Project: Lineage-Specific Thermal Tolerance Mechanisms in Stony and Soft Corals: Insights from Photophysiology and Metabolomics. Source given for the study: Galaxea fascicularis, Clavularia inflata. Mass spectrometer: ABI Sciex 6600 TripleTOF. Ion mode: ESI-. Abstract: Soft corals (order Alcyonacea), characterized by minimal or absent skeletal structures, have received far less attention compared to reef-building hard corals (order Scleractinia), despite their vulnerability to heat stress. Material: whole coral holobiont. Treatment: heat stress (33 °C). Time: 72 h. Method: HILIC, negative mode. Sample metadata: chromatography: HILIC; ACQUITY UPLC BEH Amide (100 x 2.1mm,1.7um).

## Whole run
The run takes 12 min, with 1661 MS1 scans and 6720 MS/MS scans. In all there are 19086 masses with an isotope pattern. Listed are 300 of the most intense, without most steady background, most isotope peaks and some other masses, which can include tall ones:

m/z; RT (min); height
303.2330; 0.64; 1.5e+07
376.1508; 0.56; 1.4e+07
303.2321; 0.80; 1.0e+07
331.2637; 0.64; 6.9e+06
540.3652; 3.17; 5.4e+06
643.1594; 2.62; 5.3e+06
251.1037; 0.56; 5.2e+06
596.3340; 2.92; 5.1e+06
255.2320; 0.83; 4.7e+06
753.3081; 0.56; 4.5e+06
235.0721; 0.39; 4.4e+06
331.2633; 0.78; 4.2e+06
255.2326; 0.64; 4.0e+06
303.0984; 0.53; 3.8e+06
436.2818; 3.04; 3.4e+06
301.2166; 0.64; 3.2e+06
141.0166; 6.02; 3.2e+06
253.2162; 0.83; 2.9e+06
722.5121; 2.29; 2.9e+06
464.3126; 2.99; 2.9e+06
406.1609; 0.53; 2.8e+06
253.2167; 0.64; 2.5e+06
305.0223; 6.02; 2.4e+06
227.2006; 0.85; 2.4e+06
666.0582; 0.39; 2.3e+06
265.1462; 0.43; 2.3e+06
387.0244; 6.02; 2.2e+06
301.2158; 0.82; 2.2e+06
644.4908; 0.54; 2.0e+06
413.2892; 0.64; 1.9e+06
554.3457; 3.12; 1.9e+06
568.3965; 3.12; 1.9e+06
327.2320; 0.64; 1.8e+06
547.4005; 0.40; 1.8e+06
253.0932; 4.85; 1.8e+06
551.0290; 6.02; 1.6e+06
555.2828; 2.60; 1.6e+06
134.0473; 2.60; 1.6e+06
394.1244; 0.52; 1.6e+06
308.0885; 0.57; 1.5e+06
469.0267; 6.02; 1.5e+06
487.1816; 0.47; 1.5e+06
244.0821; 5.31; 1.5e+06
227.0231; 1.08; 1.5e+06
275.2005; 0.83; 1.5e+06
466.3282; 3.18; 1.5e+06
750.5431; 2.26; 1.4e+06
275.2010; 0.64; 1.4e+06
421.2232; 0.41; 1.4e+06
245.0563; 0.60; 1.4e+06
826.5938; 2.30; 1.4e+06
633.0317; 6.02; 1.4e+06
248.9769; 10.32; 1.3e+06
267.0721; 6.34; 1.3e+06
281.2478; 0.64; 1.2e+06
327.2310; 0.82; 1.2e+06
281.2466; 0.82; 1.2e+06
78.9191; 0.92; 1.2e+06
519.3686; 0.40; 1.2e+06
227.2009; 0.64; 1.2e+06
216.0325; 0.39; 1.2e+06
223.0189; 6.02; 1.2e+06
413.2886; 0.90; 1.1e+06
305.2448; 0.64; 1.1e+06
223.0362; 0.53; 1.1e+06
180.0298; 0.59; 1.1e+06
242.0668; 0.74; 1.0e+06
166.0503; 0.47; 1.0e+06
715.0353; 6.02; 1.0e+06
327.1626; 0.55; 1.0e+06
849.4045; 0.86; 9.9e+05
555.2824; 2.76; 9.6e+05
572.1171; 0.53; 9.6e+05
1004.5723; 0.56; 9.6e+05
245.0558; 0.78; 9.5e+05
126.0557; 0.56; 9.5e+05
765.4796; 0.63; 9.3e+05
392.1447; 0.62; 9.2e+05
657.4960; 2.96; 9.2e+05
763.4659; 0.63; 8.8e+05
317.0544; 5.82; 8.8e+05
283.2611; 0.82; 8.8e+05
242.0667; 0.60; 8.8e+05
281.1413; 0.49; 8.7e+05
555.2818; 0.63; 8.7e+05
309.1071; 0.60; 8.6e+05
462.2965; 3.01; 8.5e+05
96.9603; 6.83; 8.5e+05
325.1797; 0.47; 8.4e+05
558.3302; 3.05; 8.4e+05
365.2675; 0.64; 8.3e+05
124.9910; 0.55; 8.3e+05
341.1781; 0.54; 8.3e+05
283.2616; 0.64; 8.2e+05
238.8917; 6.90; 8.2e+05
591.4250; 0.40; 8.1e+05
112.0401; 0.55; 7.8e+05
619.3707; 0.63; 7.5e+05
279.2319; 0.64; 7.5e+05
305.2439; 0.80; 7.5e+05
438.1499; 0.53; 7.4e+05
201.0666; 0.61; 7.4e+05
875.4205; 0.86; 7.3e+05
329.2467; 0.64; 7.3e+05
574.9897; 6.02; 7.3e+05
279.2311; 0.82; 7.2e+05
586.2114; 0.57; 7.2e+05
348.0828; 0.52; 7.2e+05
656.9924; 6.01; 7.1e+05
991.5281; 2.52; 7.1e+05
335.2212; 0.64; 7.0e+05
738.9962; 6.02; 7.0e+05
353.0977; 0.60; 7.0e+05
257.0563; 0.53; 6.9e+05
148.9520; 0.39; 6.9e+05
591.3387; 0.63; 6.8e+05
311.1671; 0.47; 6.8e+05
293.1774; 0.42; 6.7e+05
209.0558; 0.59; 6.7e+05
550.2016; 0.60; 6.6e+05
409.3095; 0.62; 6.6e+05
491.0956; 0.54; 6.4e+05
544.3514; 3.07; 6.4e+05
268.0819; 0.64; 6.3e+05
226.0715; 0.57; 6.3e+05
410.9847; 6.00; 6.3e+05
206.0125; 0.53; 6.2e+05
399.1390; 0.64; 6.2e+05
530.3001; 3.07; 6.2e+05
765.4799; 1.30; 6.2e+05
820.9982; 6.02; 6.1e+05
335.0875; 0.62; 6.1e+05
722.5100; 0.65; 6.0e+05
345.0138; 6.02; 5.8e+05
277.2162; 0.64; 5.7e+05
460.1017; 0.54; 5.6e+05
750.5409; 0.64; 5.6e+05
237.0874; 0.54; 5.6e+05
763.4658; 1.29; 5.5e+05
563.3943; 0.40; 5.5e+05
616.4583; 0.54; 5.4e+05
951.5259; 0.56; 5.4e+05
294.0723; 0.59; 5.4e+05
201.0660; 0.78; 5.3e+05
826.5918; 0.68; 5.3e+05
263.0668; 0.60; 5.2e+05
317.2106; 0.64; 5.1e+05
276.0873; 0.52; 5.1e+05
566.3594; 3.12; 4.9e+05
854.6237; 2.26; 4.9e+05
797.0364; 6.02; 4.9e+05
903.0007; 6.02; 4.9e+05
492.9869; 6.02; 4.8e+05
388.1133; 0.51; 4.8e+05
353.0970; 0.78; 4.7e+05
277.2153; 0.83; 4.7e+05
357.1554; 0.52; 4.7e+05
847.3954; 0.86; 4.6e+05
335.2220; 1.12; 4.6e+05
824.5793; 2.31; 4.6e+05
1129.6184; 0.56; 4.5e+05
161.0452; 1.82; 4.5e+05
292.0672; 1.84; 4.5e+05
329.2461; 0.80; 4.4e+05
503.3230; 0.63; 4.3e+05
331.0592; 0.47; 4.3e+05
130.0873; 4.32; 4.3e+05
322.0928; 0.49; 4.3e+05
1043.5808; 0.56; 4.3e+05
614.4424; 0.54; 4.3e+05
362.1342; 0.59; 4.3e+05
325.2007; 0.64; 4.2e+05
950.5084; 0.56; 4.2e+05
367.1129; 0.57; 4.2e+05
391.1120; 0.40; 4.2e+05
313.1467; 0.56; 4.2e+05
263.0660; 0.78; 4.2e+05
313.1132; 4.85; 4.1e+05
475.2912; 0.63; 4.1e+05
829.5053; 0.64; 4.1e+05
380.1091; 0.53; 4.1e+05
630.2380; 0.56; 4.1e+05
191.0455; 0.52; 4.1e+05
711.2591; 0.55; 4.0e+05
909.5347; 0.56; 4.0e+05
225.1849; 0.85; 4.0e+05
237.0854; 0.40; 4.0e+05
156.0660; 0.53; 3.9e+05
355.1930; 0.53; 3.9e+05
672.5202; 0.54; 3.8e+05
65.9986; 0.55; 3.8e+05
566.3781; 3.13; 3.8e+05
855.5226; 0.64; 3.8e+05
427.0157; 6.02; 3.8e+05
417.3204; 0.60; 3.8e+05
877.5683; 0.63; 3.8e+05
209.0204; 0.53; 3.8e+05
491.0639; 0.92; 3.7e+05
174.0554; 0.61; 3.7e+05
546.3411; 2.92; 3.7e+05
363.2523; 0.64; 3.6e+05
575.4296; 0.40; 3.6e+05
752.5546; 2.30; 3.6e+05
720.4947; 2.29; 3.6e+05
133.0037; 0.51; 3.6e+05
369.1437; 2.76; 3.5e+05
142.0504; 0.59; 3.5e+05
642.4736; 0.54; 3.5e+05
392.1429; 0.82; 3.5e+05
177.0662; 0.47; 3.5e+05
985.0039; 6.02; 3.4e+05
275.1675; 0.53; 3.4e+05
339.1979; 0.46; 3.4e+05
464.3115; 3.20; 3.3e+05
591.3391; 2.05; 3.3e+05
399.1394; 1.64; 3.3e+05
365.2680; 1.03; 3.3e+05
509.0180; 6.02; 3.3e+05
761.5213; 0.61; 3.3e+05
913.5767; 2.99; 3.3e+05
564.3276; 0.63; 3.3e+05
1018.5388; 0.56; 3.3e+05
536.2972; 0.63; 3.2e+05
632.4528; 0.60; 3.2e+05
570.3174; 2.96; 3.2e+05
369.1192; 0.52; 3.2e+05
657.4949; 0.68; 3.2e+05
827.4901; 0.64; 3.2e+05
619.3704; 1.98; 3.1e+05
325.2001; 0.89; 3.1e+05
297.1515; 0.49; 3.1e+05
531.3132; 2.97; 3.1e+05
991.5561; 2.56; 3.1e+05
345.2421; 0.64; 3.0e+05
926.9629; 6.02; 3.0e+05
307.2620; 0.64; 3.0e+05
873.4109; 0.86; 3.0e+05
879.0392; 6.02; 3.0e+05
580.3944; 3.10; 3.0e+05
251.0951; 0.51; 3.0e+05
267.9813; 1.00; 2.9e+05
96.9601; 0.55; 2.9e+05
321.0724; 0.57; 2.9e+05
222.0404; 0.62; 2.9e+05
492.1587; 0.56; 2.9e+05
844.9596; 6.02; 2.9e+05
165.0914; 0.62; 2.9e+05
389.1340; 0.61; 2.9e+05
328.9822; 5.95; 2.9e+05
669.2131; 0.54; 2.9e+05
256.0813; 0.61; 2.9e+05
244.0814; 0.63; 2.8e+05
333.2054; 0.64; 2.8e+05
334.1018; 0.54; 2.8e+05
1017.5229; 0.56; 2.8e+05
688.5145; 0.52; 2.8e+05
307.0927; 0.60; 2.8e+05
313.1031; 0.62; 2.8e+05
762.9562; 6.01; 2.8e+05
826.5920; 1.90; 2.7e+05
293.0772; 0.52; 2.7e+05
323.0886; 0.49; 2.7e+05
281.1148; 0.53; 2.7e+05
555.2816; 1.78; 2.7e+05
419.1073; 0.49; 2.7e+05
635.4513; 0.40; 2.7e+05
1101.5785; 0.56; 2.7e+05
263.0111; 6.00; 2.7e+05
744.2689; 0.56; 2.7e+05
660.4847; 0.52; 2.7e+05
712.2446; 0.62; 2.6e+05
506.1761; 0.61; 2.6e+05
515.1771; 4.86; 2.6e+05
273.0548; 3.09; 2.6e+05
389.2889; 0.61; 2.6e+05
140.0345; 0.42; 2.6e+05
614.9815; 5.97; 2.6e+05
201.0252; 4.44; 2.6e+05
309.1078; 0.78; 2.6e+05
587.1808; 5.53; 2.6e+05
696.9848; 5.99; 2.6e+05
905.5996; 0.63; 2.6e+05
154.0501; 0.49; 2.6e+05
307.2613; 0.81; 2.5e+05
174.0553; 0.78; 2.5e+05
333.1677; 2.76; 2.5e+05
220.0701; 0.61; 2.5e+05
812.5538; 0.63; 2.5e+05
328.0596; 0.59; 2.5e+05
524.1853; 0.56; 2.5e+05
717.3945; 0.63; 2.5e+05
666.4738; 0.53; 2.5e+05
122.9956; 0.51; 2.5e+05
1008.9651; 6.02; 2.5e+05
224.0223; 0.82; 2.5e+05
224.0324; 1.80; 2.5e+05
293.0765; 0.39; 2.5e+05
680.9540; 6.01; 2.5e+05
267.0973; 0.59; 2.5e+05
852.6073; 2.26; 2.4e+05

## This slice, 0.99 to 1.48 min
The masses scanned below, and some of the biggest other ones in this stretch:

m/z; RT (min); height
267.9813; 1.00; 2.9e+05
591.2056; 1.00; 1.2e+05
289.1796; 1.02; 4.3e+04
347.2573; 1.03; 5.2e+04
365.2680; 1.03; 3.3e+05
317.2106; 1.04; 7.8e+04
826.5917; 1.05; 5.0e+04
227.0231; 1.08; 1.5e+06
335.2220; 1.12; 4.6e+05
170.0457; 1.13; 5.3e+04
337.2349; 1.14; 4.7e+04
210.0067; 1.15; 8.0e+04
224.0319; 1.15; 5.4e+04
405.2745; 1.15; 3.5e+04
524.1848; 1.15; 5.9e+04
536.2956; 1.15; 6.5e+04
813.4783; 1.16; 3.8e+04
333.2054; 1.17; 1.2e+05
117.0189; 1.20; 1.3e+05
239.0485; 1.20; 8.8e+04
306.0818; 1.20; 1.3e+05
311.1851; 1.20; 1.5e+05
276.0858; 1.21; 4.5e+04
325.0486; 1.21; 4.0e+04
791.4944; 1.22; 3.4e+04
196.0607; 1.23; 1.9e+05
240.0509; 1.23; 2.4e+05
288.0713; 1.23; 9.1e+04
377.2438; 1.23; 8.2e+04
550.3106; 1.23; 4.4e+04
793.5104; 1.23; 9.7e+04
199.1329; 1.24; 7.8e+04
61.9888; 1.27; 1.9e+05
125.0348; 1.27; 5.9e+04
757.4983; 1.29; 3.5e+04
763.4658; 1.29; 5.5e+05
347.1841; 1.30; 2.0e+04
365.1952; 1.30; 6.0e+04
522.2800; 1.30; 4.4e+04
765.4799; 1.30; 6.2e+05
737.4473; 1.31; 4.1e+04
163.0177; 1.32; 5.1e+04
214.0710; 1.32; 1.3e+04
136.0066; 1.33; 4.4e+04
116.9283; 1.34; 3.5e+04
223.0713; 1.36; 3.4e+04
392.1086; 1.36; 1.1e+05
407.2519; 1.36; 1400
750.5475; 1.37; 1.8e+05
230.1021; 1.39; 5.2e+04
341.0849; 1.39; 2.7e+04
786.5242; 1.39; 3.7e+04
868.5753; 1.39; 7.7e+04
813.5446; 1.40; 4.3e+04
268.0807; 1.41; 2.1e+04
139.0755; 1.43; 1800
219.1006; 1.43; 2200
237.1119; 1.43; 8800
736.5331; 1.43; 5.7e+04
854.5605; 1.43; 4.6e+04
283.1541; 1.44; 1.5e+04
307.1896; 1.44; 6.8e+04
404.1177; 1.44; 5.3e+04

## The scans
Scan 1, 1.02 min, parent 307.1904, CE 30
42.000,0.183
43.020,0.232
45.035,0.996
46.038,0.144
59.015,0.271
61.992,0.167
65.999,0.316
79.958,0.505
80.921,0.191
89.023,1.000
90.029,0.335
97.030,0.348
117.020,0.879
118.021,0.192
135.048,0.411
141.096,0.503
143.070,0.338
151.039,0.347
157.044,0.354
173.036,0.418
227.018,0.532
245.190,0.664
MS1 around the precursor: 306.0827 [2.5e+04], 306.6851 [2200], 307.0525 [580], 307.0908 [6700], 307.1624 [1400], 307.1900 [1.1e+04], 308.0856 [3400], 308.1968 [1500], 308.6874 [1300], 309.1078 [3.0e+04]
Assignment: Ion formula probably C18H27O4-. A better scan would help confirm this.
Annotated peaks:
  m/z 245.190 C17H25O- (CH2O3 lost)
  m/z 151.039 C8H7O3-
  m/z 143.070 C7H11O3-
  m/z 117.020 C4H5O4-
  m/z 97.030 C5H5O2-
  m/z 89.023 C3H5O3-
  m/z 59.015 C2H3O2-
  m/z 45.035 C2H5O-
  m/z 43.020 C2H3O-

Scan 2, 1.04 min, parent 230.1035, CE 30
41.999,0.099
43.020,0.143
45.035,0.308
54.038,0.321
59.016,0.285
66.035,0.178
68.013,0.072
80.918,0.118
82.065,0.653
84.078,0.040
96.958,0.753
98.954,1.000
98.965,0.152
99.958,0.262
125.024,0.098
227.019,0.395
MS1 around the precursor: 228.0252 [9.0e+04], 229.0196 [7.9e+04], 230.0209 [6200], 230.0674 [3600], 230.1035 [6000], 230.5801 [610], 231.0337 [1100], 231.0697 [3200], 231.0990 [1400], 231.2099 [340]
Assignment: Ion formula C10H16NO5-; adduct and structure open. A better scan would help confirm this. Some main peaks are unassigned, so the spectrum may be mixed. The spectrum may be mixed.

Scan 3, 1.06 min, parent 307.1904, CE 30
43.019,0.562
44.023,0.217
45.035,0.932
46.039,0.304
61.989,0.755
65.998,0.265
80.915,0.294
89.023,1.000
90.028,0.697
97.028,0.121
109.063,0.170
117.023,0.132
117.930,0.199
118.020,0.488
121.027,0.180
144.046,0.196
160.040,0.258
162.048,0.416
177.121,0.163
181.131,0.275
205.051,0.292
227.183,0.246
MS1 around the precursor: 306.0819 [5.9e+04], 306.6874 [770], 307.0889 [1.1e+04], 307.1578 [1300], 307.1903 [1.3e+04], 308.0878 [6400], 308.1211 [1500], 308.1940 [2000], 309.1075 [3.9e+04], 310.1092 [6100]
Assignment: Ion formula probably C18H27O4-. A better scan would help confirm this. Some main peaks are unassigned, so the spectrum may be mixed. The spectrum may be mixed.

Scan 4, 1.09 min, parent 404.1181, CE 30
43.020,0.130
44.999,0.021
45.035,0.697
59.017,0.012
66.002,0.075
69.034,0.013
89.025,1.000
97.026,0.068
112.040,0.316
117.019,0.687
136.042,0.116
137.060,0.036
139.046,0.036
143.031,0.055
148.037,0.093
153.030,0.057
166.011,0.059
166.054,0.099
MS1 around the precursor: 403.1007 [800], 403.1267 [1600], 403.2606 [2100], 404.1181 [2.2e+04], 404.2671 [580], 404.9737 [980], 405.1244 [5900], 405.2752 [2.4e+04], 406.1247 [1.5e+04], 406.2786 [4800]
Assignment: Ion formula probably C16H22NO11-.
Annotated peaks:
  m/z 136.042 C7H6NO2-
  m/z 117.019 C4H5O4-
  m/z 112.040 C5H6NO2-
  m/z 89.025 C3H5O3-
  m/z 45.035 C2H5O-
  m/z 43.020 C2H3O-

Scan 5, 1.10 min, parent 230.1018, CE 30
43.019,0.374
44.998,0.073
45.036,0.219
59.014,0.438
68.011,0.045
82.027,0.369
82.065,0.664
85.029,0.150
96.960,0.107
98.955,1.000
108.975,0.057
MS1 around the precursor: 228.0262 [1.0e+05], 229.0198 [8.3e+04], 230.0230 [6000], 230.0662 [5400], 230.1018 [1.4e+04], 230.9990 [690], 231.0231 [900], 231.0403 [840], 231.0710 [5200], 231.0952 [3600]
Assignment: Ion C10H16NO5-, likely [M-H]- of C10H17NO5; structure open. Class: Carboxylic acids and derivatives. A better scan would help confirm this.
Annotated peaks:
  m/z 85.029 C4H5O2-
  m/z 82.065 C5H8N-
  m/z 59.014 C2H3O2-
  m/z 45.036 C2H5O-
  m/z 44.998 CHO2-
  m/z 43.019 C2H3O-
Ranked candidates for C10H17NO5 [M-H]-:
  CCOC(=O)C(=O)NC(CC(C)C)C(=O)O (in silico): 0.17
  none of these: 0.83

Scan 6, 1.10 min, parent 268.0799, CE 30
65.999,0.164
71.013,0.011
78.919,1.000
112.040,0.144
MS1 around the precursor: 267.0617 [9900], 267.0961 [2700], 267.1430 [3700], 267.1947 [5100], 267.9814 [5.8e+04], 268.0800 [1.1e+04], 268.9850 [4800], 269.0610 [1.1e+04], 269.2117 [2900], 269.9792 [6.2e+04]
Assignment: Ion formula probably C12H14NO6-. Another ion of the same compound would help confirm this. Some main peaks are unassigned, so the spectrum may be mixed. The spectrum may be mixed.

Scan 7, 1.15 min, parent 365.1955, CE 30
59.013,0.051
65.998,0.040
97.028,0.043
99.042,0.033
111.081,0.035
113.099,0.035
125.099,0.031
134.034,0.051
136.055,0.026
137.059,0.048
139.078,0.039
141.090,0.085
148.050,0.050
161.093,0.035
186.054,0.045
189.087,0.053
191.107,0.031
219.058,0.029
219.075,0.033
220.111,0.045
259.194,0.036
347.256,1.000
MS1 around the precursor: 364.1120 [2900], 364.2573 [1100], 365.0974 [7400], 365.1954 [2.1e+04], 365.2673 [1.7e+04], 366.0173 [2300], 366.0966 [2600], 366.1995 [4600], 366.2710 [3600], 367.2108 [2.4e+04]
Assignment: Ion formula probably C20H29O6-. Another ion of the same compound would help confirm this. Some main peaks are unassigned, so the spectrum may be mixed. The spectrum may be mixed.

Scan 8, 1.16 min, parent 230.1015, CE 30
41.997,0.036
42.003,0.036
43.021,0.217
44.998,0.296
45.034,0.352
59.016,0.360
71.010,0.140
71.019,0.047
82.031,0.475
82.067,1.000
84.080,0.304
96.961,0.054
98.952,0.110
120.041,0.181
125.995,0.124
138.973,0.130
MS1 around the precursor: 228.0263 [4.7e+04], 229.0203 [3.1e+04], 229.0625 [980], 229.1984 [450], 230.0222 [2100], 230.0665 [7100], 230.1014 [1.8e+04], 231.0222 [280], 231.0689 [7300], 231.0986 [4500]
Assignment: Ion C10H16NO5-, likely [M-H]- of C10H17NO5; structure open.
Annotated peaks:
  m/z 84.080 C5H10N-
  m/z 82.067 C5H8N-
  m/z 82.031 C4H4NO-
  m/z 45.034 C2H5O-
  m/z 44.998 CHO2-
  m/z 43.021 C2H3O-
Ranked candidates for C10H17NO5 [M-H]-:
  CCOC(=O)C(=O)NC(CC(C)C)C(=O)O (in silico): 0.19
  none of these: 0.81

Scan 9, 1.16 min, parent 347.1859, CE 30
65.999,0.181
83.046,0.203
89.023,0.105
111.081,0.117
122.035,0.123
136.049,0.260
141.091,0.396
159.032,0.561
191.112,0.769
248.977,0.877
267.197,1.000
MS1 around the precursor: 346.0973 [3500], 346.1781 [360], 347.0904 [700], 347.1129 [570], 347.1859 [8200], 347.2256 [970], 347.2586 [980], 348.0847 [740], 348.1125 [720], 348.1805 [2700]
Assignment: Ion formula probably C20H27O5-. Some main peaks are unassigned, so the spectrum may be mixed.

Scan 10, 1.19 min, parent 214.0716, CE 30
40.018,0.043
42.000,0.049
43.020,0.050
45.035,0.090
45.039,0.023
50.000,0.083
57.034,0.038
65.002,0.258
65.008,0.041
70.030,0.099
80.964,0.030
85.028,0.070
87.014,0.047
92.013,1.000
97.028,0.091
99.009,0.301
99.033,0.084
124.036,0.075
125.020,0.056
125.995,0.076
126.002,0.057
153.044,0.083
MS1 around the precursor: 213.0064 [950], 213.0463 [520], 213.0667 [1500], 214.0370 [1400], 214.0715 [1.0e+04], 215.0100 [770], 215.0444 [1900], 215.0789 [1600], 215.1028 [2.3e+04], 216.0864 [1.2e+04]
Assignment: Ion formula probably C9H12NO5-.
Annotated peaks:
  m/z 99.009 C4H3O3-
  m/z 97.028 C5H5O2-
  m/z 85.028 C4H5O2-
  m/z 70.030 C3H4NO-
  m/z 65.002 C4HO-
  m/z 45.035 C2H5O-
  m/z 43.020 C2H3O-
  m/z 42.000 CNO-
  m/z 40.018 C2H2N-

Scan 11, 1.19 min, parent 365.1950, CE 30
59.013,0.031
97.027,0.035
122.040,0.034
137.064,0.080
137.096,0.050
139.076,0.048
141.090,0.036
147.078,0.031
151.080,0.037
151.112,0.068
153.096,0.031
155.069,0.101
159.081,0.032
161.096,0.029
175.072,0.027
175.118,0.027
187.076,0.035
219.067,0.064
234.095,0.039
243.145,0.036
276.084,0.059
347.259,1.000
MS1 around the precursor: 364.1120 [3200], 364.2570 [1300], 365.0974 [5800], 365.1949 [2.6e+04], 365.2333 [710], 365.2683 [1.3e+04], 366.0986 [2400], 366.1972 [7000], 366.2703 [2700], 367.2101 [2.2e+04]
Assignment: Ion formula probably C20H29O6-. Another ion of the same compound would help confirm this. Some main peaks are unassigned, so the spectrum may be mixed.

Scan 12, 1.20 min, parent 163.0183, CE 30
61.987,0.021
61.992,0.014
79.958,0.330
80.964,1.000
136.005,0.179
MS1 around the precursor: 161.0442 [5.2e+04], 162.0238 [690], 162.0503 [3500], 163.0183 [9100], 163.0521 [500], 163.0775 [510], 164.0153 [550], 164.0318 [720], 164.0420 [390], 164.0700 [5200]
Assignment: Ion C4H7N2O3S-, likely [M-H]- of C4H8N2O3S; structure open.
Annotated peaks:
  m/z 80.964 HO3S- (C4H6N2 lost)
Ranked candidates for C4H8N2O3S [M-H]-:
  2-(cyanomethylamino)ethanesulfonic acid, N#CCNCCS(=O)(=O)O: 0.24
  N#CC(N)CCS(=O)(=O)O (in silico): 0.04
  none of these: 0.72

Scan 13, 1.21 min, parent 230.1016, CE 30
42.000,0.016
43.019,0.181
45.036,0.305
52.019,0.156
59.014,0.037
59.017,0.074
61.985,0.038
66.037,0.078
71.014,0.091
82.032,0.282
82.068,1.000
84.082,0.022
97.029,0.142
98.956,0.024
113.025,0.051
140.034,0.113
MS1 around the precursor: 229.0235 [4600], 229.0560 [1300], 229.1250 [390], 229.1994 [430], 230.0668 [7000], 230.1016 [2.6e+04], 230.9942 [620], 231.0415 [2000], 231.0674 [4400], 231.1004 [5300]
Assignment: Ion C10H16NO5-, likely [M-H]- of C10H17NO5; structure open. Class: Carboxylic acids and derivatives. A better scan would help confirm this.
Annotated peaks:
  m/z 140.034 C6H6NO3- (C4H10O2 lost)
  m/z 113.025 C5H5O3-
  m/z 97.029 C5H5O2-
  m/z 82.068 C5H8N-
  m/z 82.032 C4H4NO-
  m/z 71.014 C3H3O2-
  m/z 66.037 C4H4N-
  m/z 52.019 C3H2N-
  m/z 45.036 C2H5O-
  m/z 43.019 C2H3O-
Ranked candidates for C10H17NO5 [M-H]-:
  CCOC(=O)C(=O)NC(CC(C)C)C(=O)O (in silico): 0.17
  none of these: 0.83

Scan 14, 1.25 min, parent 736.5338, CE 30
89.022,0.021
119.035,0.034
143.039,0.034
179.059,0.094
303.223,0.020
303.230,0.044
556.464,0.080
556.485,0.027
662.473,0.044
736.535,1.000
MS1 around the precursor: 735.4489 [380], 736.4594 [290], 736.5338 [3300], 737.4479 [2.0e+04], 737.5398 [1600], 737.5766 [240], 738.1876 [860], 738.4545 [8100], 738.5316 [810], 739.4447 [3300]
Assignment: A weak lead: HexCer 36:4;O3, C42H75NO9, [M-H]-.
Annotated peaks:
  m/z 736.535 precursor
  m/z 556.485 C40H62N-
  m/z 303.230 C20H31O2-
  m/z 119.035 C4H7O4-

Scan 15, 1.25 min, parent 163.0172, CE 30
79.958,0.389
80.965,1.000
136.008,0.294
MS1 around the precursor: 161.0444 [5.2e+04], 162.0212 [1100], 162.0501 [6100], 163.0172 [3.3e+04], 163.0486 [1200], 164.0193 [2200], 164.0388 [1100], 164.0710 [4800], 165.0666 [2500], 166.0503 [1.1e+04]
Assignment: Ion C4H7N2O3S-, likely [M-H]- of C4H8N2O3S; structure open.
Annotated peaks:
  m/z 136.008 C3H6NO3S- (HCN lost)
  m/z 80.965 HO3S- (C4H6N2 lost)
Ranked candidates for C4H8N2O3S [M-H]-:
  2-(cyanomethylamino)ethanesulfonic acid, N#CCNCCS(=O)(=O)O: 0.24
  N#CC(N)CCS(=O)(=O)O (in silico): 0.04
  none of these: 0.72

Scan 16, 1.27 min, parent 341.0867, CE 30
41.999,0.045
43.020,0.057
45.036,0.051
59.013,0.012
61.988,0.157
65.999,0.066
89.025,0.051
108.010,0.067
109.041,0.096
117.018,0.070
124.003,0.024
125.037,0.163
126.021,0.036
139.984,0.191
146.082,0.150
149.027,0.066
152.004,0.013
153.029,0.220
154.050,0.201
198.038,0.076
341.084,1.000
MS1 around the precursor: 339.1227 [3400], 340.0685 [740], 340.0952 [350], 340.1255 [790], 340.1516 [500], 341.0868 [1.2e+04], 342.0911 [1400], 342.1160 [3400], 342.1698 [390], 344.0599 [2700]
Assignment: Ion formula C11H21N2O6S2-; adduct and structure open. Class: Carboxylic acids and derivatives. A better scan would help confirm this.
Annotated peaks:
  m/z 341.084 precursor
  m/z 154.050 C7H8NO3-
  m/z 153.029 C6H5N2O3-
  m/z 152.004 C3H6NO4S-
  m/z 149.027 C5H9O3S-
  m/z 146.082 C6H12NO3-
  m/z 139.984 C2H6NO2S2-
  m/z 125.037 C5H5N2O2-
  m/z 117.018 C4H5O4-
  m/z 109.041 C5H5N2O-
  m/z 89.025 C3H5O3-
  m/z 65.999 C3NO-
  m/z 59.013 C2H3O2-
  m/z 45.036 C2H5O-
  m/z 43.020 C2H3O-
  m/z 41.999 CNO-

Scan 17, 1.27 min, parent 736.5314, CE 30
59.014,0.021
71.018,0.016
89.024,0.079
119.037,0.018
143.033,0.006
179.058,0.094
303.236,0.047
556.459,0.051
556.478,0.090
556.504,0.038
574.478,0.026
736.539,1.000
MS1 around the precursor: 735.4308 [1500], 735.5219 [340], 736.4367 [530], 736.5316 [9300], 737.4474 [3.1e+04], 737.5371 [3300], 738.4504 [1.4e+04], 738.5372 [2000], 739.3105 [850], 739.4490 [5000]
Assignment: A weak lead: HexCer 36:4;O3, C42H75NO9, [M-H]-.
Annotated peaks:
  m/z 736.539 precursor
  m/z 556.478 C36H62NO3-
  m/z 303.236 C20H31O2-
  m/z 89.024 C3H5O3-
  m/z 59.014 C2H3O2-

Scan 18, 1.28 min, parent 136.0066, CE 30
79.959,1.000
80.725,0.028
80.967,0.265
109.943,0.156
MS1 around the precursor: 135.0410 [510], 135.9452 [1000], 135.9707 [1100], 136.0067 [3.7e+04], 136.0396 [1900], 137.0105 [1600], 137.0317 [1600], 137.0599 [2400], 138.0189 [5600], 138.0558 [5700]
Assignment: Elutes with scan 15, which has this ion among its fragments, so it may be a piece broken off in the ion source. Without that clue: Ion C3H6NO3S-, likely [M-H]- of C3H7NO3S; structure open.
Ranked candidates for C3H7NO3S [M-H]-:
  3-iminopropane-1-sulfonic acid, N=CCCS(=O)(=O)O: 0.21
  1-aminocyclopropane-1-sulfonic acid, NC1(S(=O)(=O)O)CC1: 0.14
  1-aminoprop-2-ene-1-sulfonic acid, C=CC(N)S(=O)(=O)O: 0.05
  none of these: 0.60

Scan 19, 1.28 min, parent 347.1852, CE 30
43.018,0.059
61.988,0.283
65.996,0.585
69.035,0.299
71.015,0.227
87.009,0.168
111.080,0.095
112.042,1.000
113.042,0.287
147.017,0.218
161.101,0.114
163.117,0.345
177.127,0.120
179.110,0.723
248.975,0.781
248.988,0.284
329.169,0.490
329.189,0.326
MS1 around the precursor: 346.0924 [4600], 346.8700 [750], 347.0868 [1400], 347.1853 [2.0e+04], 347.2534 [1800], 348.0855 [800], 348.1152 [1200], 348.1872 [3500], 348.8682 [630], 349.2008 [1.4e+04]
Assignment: Ion formula probably C20H27O5-. A better scan would help confirm this. Some main peaks are unassigned, so the spectrum may be mixed.

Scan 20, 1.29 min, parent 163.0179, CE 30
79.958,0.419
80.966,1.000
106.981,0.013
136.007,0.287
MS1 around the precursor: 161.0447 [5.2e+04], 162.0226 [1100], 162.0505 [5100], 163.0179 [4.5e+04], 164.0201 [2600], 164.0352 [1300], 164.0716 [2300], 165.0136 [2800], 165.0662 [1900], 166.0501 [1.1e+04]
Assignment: Ion C4H7N2O3S-, likely [M-H]- of C4H8N2O3S; structure open.
Annotated peaks:
  m/z 136.007 C3H6NO3S- (HCN lost)
  m/z 80.966 HO3S- (C4H6N2 lost)
Ranked candidates for C4H8N2O3S [M-H]-:
  2-(cyanomethylamino)ethanesulfonic acid, N#CCNCCS(=O)(=O)O: 0.24
  N#CC(N)CCS(=O)(=O)O (in silico): 0.04
  none of these: 0.72

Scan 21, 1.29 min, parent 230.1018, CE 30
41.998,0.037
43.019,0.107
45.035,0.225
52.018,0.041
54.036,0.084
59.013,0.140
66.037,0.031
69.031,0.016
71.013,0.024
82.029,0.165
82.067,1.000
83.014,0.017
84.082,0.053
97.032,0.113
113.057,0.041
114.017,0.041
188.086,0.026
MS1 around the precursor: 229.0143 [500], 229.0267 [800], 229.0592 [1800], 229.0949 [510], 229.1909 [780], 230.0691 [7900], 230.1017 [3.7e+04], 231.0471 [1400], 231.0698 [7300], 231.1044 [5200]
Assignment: Ion C10H16NO5-, likely [M-H]- of C10H17NO5; structure open.
Annotated peaks:
  m/z 84.082 C5H10N-
  m/z 82.067 C5H8N-
  m/z 82.029 C4H4NO-
  m/z 59.013 C2H3O2-
  m/z 54.036 C3H4N-
  m/z 52.018 C3H2N-
  m/z 45.035 C2H5O-
  m/z 43.019 C2H3O-
Ranked candidates for C10H17NO5 [M-H]-:
  CCOC(=O)C(=O)NC(CC(C)C)C(=O)O (in silico): 0.19
  none of these: 0.81

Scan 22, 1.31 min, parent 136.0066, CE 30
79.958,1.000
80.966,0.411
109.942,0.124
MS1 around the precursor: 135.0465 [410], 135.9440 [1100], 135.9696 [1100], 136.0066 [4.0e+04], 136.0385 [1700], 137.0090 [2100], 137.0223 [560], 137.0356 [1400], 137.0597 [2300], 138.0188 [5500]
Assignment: Elutes with scan 15, which has this ion among its fragments, so it may be a piece formed before the scan. Without that clue: Ion C3H6NO3S-, likely [M-H]- of C3H7NO3S; structure open.
Annotated peaks:
  m/z 80.966 HO3S- (C3H5N lost)
Ranked candidates for C3H7NO3S [M-H]-:
  3-iminopropane-1-sulfonic acid, N=CCCS(=O)(=O)O: 0.21
  1-aminocyclopropane-1-sulfonic acid, NC1(S(=O)(=O)O)CC1: 0.14
  1-aminoprop-2-ene-1-sulfonic acid, C=CC(N)S(=O)(=O)O: 0.05
  none of these: 0.60

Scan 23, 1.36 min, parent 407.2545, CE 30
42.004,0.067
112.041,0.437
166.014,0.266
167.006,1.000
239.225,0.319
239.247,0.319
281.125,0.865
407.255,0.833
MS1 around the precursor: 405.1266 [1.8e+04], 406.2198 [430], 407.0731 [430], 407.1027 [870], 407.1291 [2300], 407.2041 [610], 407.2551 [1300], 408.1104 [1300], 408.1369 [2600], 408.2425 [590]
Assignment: Ion formula C20H40O6P-; adduct and structure open. A better scan would help confirm this. Some main peaks are unassigned, so the spectrum may be mixed. The spectrum may be mixed.

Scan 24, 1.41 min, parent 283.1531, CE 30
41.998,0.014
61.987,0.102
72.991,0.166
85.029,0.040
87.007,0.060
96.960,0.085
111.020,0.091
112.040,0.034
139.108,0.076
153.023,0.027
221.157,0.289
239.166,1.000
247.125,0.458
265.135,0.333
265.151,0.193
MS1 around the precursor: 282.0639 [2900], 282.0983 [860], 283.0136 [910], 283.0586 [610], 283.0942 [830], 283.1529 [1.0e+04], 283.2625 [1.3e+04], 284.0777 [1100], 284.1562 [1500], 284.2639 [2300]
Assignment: Ion formula probably C15H23O5-. The spectrum may be mixed.
Annotated peaks:
  m/z 239.166 C14H23O3- (CO2 lost)
  m/z 221.157 C14H21O2- (CH2O3 lost)
  m/z 87.007 C3H3O3-
  m/z 72.991 C2HO3-

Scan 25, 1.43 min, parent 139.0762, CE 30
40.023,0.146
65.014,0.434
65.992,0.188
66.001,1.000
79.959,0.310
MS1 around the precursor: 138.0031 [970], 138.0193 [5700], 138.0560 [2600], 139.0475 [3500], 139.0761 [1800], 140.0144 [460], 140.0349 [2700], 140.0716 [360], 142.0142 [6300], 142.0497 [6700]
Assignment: Ion formula probably C8H11O2-. Some main peaks are unassigned, so the spectrum may be mixed. The spectrum may be mixed.

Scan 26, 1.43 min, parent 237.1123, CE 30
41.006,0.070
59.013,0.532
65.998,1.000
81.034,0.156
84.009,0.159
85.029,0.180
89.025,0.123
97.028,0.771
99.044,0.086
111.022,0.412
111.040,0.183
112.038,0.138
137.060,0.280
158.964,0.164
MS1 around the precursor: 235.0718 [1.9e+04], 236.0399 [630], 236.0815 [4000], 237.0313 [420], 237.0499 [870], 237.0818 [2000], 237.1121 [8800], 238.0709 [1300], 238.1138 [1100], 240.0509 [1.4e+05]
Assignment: Ion formula probably C13H17O4-. A better scan would help confirm this.
Annotated peaks:
  m/z 137.060 C8H9O2-
  m/z 99.044 C5H7O2-
  m/z 97.028 C5H5O2-
  m/z 89.025 C3H5O3-
  m/z 85.029 C4H5O2-
  m/z 81.034 C5H5O-
  m/z 59.013 C2H3O2-

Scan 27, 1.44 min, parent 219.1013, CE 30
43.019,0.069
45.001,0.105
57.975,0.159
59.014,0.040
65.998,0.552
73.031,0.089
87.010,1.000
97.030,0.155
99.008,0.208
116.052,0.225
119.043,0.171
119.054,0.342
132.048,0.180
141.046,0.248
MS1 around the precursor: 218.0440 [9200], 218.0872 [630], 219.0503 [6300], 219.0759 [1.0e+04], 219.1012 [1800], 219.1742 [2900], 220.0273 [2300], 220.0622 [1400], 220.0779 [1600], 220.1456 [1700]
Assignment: Ion formula probably C13H15O3-. A better scan would help confirm this. The spectrum may be mixed.

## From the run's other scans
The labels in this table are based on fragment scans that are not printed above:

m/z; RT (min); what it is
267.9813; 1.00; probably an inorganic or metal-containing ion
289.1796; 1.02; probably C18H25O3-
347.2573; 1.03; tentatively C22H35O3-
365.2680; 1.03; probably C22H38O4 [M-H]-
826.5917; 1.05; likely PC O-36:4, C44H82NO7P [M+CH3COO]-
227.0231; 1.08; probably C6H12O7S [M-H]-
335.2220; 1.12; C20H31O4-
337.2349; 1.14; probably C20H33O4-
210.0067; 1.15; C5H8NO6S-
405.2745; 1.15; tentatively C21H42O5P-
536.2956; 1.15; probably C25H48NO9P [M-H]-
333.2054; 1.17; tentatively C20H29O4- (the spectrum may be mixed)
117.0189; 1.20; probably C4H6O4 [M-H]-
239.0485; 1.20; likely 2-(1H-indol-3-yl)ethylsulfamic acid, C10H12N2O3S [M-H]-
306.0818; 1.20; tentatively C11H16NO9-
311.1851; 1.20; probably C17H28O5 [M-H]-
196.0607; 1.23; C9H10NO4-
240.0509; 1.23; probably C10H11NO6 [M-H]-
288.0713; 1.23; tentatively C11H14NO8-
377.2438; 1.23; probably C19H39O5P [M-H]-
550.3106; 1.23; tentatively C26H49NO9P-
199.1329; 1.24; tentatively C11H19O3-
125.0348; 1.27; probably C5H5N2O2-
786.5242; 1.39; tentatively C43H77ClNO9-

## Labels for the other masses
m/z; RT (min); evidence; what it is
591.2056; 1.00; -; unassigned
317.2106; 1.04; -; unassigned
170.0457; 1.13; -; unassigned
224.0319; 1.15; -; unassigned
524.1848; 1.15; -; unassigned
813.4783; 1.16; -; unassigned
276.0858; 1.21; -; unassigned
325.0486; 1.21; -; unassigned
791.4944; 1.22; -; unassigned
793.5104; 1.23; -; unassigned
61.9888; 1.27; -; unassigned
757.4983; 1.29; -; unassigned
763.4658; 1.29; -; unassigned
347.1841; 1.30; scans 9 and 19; tentatively C20H27O5- (the spectrum may be mixed)
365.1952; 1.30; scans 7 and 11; tentatively C20H29O6- (the spectrum may be mixed)
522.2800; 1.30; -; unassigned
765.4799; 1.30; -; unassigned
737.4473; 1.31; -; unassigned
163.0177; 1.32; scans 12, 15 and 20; probably C4H8N2O3S [M-H]-
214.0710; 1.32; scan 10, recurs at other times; tentatively C9H12NO5- (perhaps background, or a peak's tail)
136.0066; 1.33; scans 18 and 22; probably C3H7NO3S [M-H]-
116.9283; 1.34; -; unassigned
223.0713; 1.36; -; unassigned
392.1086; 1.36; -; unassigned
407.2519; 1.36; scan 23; probably C20H40O6P- (the spectrum may be mixed)
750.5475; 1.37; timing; probably [M-H]- of the molecule that gives 786.5242 (tentatively C43H77NO9)
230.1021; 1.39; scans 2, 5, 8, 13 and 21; probably C10H17NO5 [M-H]-
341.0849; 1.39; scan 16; probably C11H21N2O6S2-
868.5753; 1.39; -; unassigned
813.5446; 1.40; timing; probably [M+NO3]- of the molecule that gives 786.5242 (tentatively C43H77NO9)
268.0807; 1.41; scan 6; tentatively C12H14NO6- (the spectrum may be mixed)
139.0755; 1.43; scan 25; tentatively C8H11O2- (the spectrum may be mixed)
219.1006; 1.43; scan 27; tentatively C13H15O3- (the spectrum may be mixed)
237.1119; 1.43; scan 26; tentatively C13H17O4-
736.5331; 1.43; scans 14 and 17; tentatively HexCer 36:4;O3, C42H75NO9 [M-H]-
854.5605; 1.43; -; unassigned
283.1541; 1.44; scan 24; tentatively C15H23O5- (the spectrum may be mixed)
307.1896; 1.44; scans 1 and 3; tentatively C18H27O4-
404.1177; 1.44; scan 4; tentatively C16H22NO11-

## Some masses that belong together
- At 1.39 min, 3 masses probably come from one molecule, C43H77NO9: 786.5242 [M+Cl]-, 750.5475 [M-H]- and 813.5446 [M+NO3]-.